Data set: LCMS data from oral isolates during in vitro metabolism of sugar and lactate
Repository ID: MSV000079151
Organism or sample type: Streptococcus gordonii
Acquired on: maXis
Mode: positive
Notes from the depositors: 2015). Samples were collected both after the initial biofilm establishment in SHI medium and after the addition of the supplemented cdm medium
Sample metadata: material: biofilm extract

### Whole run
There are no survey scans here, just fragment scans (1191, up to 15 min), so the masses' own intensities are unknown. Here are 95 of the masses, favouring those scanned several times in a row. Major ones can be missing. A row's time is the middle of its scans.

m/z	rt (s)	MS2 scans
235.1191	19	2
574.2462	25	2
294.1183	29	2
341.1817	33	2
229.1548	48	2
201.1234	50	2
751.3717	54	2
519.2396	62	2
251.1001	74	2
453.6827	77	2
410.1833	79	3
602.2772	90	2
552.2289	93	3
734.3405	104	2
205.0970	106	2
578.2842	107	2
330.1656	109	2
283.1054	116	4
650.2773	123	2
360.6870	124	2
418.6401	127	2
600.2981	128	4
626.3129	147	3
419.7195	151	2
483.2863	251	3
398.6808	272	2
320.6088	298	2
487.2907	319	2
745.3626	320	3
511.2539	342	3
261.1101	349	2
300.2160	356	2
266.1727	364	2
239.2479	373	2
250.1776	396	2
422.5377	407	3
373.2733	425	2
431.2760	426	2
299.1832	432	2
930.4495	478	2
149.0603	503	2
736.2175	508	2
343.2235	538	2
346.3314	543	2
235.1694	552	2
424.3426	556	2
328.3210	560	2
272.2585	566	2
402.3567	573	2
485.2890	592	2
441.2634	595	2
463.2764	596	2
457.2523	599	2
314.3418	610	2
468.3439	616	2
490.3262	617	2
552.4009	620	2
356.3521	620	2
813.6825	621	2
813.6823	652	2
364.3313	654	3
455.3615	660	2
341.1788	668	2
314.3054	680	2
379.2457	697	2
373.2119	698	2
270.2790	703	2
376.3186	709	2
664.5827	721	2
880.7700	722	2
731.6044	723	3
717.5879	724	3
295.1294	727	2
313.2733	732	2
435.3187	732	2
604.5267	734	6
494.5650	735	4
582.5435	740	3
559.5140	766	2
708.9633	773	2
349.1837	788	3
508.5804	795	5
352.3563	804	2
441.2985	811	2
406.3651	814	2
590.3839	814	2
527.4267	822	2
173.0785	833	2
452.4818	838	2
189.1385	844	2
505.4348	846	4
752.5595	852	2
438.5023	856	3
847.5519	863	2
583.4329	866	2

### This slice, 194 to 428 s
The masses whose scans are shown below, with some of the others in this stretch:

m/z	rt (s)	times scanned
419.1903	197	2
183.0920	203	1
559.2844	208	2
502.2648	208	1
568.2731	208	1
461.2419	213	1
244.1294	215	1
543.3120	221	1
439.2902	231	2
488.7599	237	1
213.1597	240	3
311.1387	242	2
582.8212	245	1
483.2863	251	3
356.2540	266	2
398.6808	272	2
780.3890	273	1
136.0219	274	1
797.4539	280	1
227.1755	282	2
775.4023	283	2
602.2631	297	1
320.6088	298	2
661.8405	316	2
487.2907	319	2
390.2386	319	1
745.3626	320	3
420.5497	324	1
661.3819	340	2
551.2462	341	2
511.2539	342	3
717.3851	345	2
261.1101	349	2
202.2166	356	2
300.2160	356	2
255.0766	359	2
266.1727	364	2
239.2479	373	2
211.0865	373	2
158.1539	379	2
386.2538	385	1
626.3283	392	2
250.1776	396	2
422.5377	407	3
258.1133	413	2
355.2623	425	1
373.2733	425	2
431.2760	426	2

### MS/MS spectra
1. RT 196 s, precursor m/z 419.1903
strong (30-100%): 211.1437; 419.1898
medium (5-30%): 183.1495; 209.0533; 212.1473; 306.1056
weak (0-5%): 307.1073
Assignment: Ion formula probably C18H28N4NaO6+. This ion alone may not settle the call.
Assigned peaks:
  419.1898 C18H28N4NaO6+ precursor
  183.1495 C10H19N2O+

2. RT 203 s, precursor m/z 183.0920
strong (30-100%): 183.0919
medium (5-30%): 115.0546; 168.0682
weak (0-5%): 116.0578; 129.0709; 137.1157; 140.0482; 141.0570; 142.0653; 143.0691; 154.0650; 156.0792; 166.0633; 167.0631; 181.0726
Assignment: C12H10N2, seen as [M+H]+; assigned to Harman, Cc1nccc2c1[nH]c1ccccc12.
Assigned peaks:
  183.0919 C12H11N2+ precursor
  166.0633 C12H8N+ (loss of NH3)
  156.0792 C11H10N+ (loss of HCN)
  154.0650 C11H8N+ (loss of CH3N)
  142.0653 C10H8N+ (loss of C2H3N)
  140.0482 C10H6N+ (loss of C2H5N)
  129.0709 C10H9+ (loss of C2H2N2)
  115.0546 C9H7+ (loss of C3H4N2)
Possible structures for C12H10N2 [M+H]+ (probability):
  Harman, Cc1nccc2c1[nH]c1ccccc12, p=90%
  none of these, p=10%

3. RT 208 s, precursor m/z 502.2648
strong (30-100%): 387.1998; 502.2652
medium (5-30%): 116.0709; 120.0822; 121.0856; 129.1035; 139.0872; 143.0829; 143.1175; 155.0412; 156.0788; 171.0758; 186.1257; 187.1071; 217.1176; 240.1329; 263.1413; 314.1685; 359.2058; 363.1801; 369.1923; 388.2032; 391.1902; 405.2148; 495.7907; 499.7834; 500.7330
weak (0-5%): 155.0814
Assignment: By mass alone: 129.1035 C6H13N2O+, 116.0709 C5H10NO2+.

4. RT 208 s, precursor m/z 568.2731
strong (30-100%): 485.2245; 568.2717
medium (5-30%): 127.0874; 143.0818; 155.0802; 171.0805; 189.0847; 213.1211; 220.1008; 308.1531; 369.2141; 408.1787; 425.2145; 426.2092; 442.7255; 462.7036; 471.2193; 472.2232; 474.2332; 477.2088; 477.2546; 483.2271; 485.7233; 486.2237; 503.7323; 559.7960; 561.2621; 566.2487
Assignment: Likely formula C27H39N5O7 ([M+Na]+, ion C27H39N5NaO7+). This ion alone may not settle the call.
Assigned peaks:
  568.2717 C27H39N5NaO7+ precursor
  483.2271 C25H31N4O6+
  477.2088 C24H30N4NaO5+ (loss of C3H9NO2)
  171.0805 C12H11O+
  127.0874 C6H11N2O+

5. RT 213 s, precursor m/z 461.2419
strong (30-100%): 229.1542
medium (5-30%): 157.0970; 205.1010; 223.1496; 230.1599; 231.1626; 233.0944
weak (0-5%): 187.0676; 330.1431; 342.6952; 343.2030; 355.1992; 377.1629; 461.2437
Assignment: Likely formula C20H36N4O6S ([M+H]+, ion C20H37N4O6S+).
Assigned peaks:
  461.2437 C20H37N4O6S+ precursor
  377.1629 C18H25N4O3S+
  229.1542 C11H21N2O3+
  157.0970 C7H13N2O2+
Possible structures for C20H36N4O6S [M+H]+ (probability):
  CCC(C)C(NC(=O)C1CCCN1C(=O)C(CCSC)NC(=O)C(N)C(C)O)C(=O)O (in silico), p=13%
  CSCCC(NC(=O)C(N)C(C)O)C(=O)N1CCCC1C(=O)NC(CC(C)C)C(=O)O (in silico), p=6%
  none of these, p=81%

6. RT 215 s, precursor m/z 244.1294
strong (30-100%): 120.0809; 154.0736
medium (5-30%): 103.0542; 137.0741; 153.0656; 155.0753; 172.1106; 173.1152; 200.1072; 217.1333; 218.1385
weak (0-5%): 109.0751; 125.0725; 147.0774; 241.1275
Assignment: Precursor loses C3H9NO2 to 153.0656. Tentative formulas, best first: C10H18N3O4+ 0.31.

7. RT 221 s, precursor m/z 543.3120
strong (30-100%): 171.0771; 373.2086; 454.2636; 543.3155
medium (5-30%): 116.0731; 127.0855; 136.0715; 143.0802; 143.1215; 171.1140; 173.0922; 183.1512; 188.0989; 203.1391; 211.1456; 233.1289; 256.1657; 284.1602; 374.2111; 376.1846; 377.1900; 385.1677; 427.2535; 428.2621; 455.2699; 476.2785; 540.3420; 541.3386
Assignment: Not annotated.

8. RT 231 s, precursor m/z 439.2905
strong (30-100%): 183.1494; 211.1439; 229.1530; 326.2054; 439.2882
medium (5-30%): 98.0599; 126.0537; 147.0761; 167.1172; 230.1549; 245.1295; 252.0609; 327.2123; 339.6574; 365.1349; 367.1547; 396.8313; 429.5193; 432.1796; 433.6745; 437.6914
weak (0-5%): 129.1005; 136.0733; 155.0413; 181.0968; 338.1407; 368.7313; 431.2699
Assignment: Likely formula C22H38N4O5 ([M+H]+, ion C22H39N4O5+).
Assigned peaks:
  439.2882 C22H39N4O5+ precursor
  327.2123 C18H31O5+ (loss of C4H8N4)
  326.2054 C16H28N3O4+ (loss of C6H11NO)
  229.1530 C11H21N2O3+
  211.1439 C11H19N2O2+
  183.1494 C10H19N2O+
  181.0968 C9H13N2O2+
  167.1172 C9H15N2O+
  147.0761 C5H11N2O3+
  129.1005 C6H13N2O+
  126.0537 C6H8NO2+
  98.0599 C5H8NO+
Possible structures for C22H38N4O5 [M+H]+ (probability):
  CC(C)CC(N)C(=O)N1CCCC1C(=O)N1CCCC1C(=O)NC(CC(C)C)C(=O)O, p=9%
  CCC(C)C(N)C(=O)N1CCCC1C(=O)N1CCCC1C(=O)NC(CC(C)C)C(=O)O (in silico), p=7%
  CCC(C)C(NC(=O)C1CCCN1C(=O)C1CCCN1C(=O)C(N)CC(C)C)C(=O)O (in silico), p=4%
  CCC(C)C(N)C(=O)N1CCCC1C(=O)N1CCCC1C(=O)NC(C(=O)O)C(C)CC (in silico), p=4%
  none of these, p=76%

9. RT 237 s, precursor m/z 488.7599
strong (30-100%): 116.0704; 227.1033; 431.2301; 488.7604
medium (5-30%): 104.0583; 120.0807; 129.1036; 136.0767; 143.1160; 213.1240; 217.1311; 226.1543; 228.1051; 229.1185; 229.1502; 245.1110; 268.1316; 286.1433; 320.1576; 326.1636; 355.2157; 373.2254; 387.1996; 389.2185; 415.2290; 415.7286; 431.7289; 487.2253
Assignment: By mass alone: 129.1036 C6H13N2O+, 116.0704 C5H10NO2+.

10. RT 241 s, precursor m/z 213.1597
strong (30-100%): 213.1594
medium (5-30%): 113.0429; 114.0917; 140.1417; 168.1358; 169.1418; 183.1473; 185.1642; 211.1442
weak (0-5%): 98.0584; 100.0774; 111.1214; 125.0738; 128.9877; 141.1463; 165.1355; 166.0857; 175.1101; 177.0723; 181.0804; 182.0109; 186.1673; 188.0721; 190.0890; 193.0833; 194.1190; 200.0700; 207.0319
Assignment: Ion formula probably C11H21N2O2+. A better scan would help confirm this.

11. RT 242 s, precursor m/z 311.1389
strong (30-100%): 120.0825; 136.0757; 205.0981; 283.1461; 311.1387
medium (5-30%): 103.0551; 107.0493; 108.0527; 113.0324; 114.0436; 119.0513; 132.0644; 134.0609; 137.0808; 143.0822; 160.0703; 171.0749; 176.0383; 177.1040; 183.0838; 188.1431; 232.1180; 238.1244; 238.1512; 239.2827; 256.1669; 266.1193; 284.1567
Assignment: Likely formula C18H18N2O3 ([M+H]+, ion C18H19N2O3+). A better scan would help confirm this.
Assigned peaks:
  311.1387 C18H19N2O3+ precursor
  283.1461 C17H19N2O2+ (loss of CO)
  266.1193 C17H16NO2+ (loss of CH3NO)
  238.1244 C16H16NO+ (loss of C2H3NO2)
  205.0981 C11H13N2O2+ (loss of C7H6O)
  171.0749 C7H11N2O3+ (loss of C11H8)
  143.0822 C6H11N2O2+ (loss of C12H8O)
  136.0757 C8H10NO+ (loss of C10H9NO2)
  134.0609 C8H8NO+ (loss of C10H11NO2)
  132.0644 C5H10NO3+ (loss of C13H9N)
  107.0493 C7H7O+
  103.0551 C8H7+
Possible structures for C18H18N2O3 [M+H]+ (probability):
  cyclo(L-Tyr-Phe), O=C1NC(Cc2ccc(O)cc2)C(=O)NC1Cc1ccccc1, p=13%
  none of these, p=87%

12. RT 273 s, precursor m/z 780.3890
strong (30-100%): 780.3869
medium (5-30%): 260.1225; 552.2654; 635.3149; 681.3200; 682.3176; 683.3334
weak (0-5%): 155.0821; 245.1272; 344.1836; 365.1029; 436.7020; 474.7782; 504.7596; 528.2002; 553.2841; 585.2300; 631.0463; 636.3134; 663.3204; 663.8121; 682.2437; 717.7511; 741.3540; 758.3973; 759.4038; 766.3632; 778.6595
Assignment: Ion formula probably C37H55N7NaO10+. This ion alone may not settle the call.

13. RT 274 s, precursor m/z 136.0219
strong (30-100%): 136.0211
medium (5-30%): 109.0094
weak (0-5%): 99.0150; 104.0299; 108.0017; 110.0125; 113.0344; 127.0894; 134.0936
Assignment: The ion is C7H6NS+.
Assigned peaks:
  136.0211 C7H6NS+ precursor
  109.0094 C6H5S+ (loss of HCN)

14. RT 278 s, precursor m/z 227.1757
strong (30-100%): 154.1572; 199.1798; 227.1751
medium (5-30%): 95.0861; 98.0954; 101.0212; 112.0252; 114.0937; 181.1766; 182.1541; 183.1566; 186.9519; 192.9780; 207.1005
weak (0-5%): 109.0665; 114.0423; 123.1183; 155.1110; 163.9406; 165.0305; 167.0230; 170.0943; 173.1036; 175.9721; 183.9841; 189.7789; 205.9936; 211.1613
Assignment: The ion is C12H23N2O2+. A better scan would help confirm this.

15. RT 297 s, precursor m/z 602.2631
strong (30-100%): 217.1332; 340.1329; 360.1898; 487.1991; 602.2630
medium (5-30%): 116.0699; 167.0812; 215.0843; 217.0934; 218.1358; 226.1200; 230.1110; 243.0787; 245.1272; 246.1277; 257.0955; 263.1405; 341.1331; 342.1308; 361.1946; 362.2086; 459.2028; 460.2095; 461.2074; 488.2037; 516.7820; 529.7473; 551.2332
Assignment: Likely formula C29H39N5O7S ([M+H]+, ion C29H40N5O7S+).
Assigned peaks:
  602.2630 C29H40N5O7S+ precursor
  245.1272 C14H17N2O2+
  217.1332 C13H17N2O+
  217.0934 C7H13N4O4+
  167.0812 C8H11N2O2+
  116.0699 C5H10NO2+
Possible structures for C29H39N5O7S [M+H]+ (probability):
  CSCCC(NC(=O)C1CCC(=O)N1)C(=O)N1CCCC1C(=O)NC(Cc1ccccc1)C(=O)N1CCCC1C(=O)O (in silico), p=21%
  none of these, p=79%

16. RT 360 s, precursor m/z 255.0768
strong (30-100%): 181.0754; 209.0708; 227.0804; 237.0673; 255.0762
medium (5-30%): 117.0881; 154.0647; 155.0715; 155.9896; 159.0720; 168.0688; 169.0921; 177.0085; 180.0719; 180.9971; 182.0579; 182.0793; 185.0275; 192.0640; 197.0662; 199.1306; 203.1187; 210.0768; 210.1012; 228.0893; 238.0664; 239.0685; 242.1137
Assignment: Likely formula C14H10N2O3 ([M+H]+, ion C14H11N2O3+).
Assigned peaks:
  255.0762 C14H11N2O3+ precursor
  237.0673 C14H9N2O2+ (loss of H2O)
  227.0804 C13H11N2O2+ (loss of CO)
  209.0708 C13H9N2O+ (loss of CH2O2)
  182.0579 C12H8NO+ (loss of C2H3NO2)
  181.0754 C12H9N2+ (loss of C2H2O3)
  154.0647 C11H8N+ (loss of C3H3NO3)
Possible structures for C14H10N2O3 [M+H]+ (probability):
  9H-Pyrido(3,4-b)indole-3-carboxylic acid, 1-acetyl-, CC(=O)c1nc(C(=O)O)cc2c1[nH]c1ccccc12, p=9%
  O=C(O)c1cc2c([nH]c3ccccc32)c(C=CO)n1 (in silico), p=8%
  none of these, p=83%

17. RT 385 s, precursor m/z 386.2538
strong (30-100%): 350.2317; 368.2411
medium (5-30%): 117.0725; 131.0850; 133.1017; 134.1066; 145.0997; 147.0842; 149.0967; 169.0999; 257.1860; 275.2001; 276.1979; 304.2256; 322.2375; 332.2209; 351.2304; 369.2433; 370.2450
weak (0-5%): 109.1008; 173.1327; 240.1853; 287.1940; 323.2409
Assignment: Likely formula C20H35NO6 ([M+H]+, ion C20H36NO6+).
Assigned peaks:
  368.2411 C20H34NO5+ (loss of H2O)
  350.2317 C20H32NO4+ (loss of 2 H2O)
  332.2209 C20H30NO3+ (loss of 3 H2O)
  322.2375 C19H32NO3+ (loss of CH2O2 + H2O)
  304.2256 C19H30NO2+
  276.1979 C17H26NO2+
  275.2001 C18H27O2+
  173.1327 C13H17+
  169.0999 C13H13+
  149.0967 C10H13O+
  145.0997 C11H13+
  133.1017 C10H13+
  131.0850 C10H11+
  109.1008 C8H13+

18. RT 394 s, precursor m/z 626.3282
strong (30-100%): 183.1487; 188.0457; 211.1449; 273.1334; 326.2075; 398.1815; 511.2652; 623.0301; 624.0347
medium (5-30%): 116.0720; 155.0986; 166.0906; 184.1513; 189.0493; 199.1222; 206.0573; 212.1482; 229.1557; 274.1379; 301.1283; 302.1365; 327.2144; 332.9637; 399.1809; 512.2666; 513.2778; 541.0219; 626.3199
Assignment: Likely formula C31H43N7O7 ([M+H]+, ion C31H44N7O7+).
Assigned peaks:
  211.1449 C11H19N2O2+
  199.1222 C13H15N2+
  188.0457 C9H6N3O2+
  183.1487 C10H19N2O+
  116.0720 C5H10NO2+

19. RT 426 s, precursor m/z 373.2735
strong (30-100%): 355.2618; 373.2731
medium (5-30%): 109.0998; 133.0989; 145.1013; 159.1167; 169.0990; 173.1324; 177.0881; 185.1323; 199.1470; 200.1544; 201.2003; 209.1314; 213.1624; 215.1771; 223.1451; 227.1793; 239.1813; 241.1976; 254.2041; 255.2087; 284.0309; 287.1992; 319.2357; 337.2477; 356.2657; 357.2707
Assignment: Ion formula probably C24H37O3+. Likely class: Steroids and steroid derivatives.
Assigned peaks:
  373.2731 C24H37O3+ precursor
  355.2618 C24H35O2+ (loss of H2O)
  287.1992 C19H27O2+ (loss of C5H10O)
  255.2087 C19H27+ (loss of C5H10O3)
  239.1813 C18H23+ (loss of C6H14O3)
  227.1793 C17H23+ (loss of C7H14O3)
  215.1771 C16H23+ (loss of C8H14O3)
  213.1624 C16H21+ (loss of C8H16O3)
  199.1470 C15H19+ (loss of C9H18O3)
  185.1323 C14H17+ (loss of C10H20O3)
  173.1324 C13H17+
  169.0990 C13H13+
  159.1167 C12H15+
  145.1013 C11H13+
  109.0998 C8H13+

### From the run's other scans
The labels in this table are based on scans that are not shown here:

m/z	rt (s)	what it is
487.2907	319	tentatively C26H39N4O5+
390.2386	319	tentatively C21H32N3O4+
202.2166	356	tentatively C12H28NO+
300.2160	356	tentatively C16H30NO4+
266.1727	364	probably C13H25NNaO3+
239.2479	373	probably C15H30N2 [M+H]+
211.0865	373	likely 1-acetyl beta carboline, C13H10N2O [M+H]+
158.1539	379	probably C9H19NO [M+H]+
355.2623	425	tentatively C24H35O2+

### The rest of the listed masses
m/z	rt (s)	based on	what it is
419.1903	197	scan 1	tentatively C18H28N4NaO6+
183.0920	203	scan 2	Harman, C12H10N2 [M+H]+
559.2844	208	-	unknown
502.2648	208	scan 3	unknown
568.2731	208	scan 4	probably C27H39N5O7 [M+Na]+
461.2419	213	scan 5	probably C20H36N4O6S [M+H]+
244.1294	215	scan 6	unknown
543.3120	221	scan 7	unknown
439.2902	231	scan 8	probably C22H38N4O5 [M+H]+
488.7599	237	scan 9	unknown
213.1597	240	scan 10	tentatively C11H21N2O2+
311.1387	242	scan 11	probably C18H18N2O3 [M+H]+
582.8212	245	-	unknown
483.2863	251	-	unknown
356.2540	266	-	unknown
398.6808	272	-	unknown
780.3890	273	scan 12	tentatively C37H55N7NaO10+
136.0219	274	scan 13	C7H6NS+
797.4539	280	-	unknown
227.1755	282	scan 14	probably C12H23N2O2+
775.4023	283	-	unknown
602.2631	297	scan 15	probably C29H39N5O7S [M+H]+
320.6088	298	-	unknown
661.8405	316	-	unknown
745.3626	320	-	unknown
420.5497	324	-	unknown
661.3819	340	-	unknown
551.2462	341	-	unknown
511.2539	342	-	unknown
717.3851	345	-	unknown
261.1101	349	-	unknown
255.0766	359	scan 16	probably C14H10N2O3 [M+H]+
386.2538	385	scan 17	probably C20H35NO6 [M+H]+
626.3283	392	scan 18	probably C31H43N7O7 [M+H]+
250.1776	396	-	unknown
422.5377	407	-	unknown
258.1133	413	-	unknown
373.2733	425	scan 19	tentatively C24H37O3+
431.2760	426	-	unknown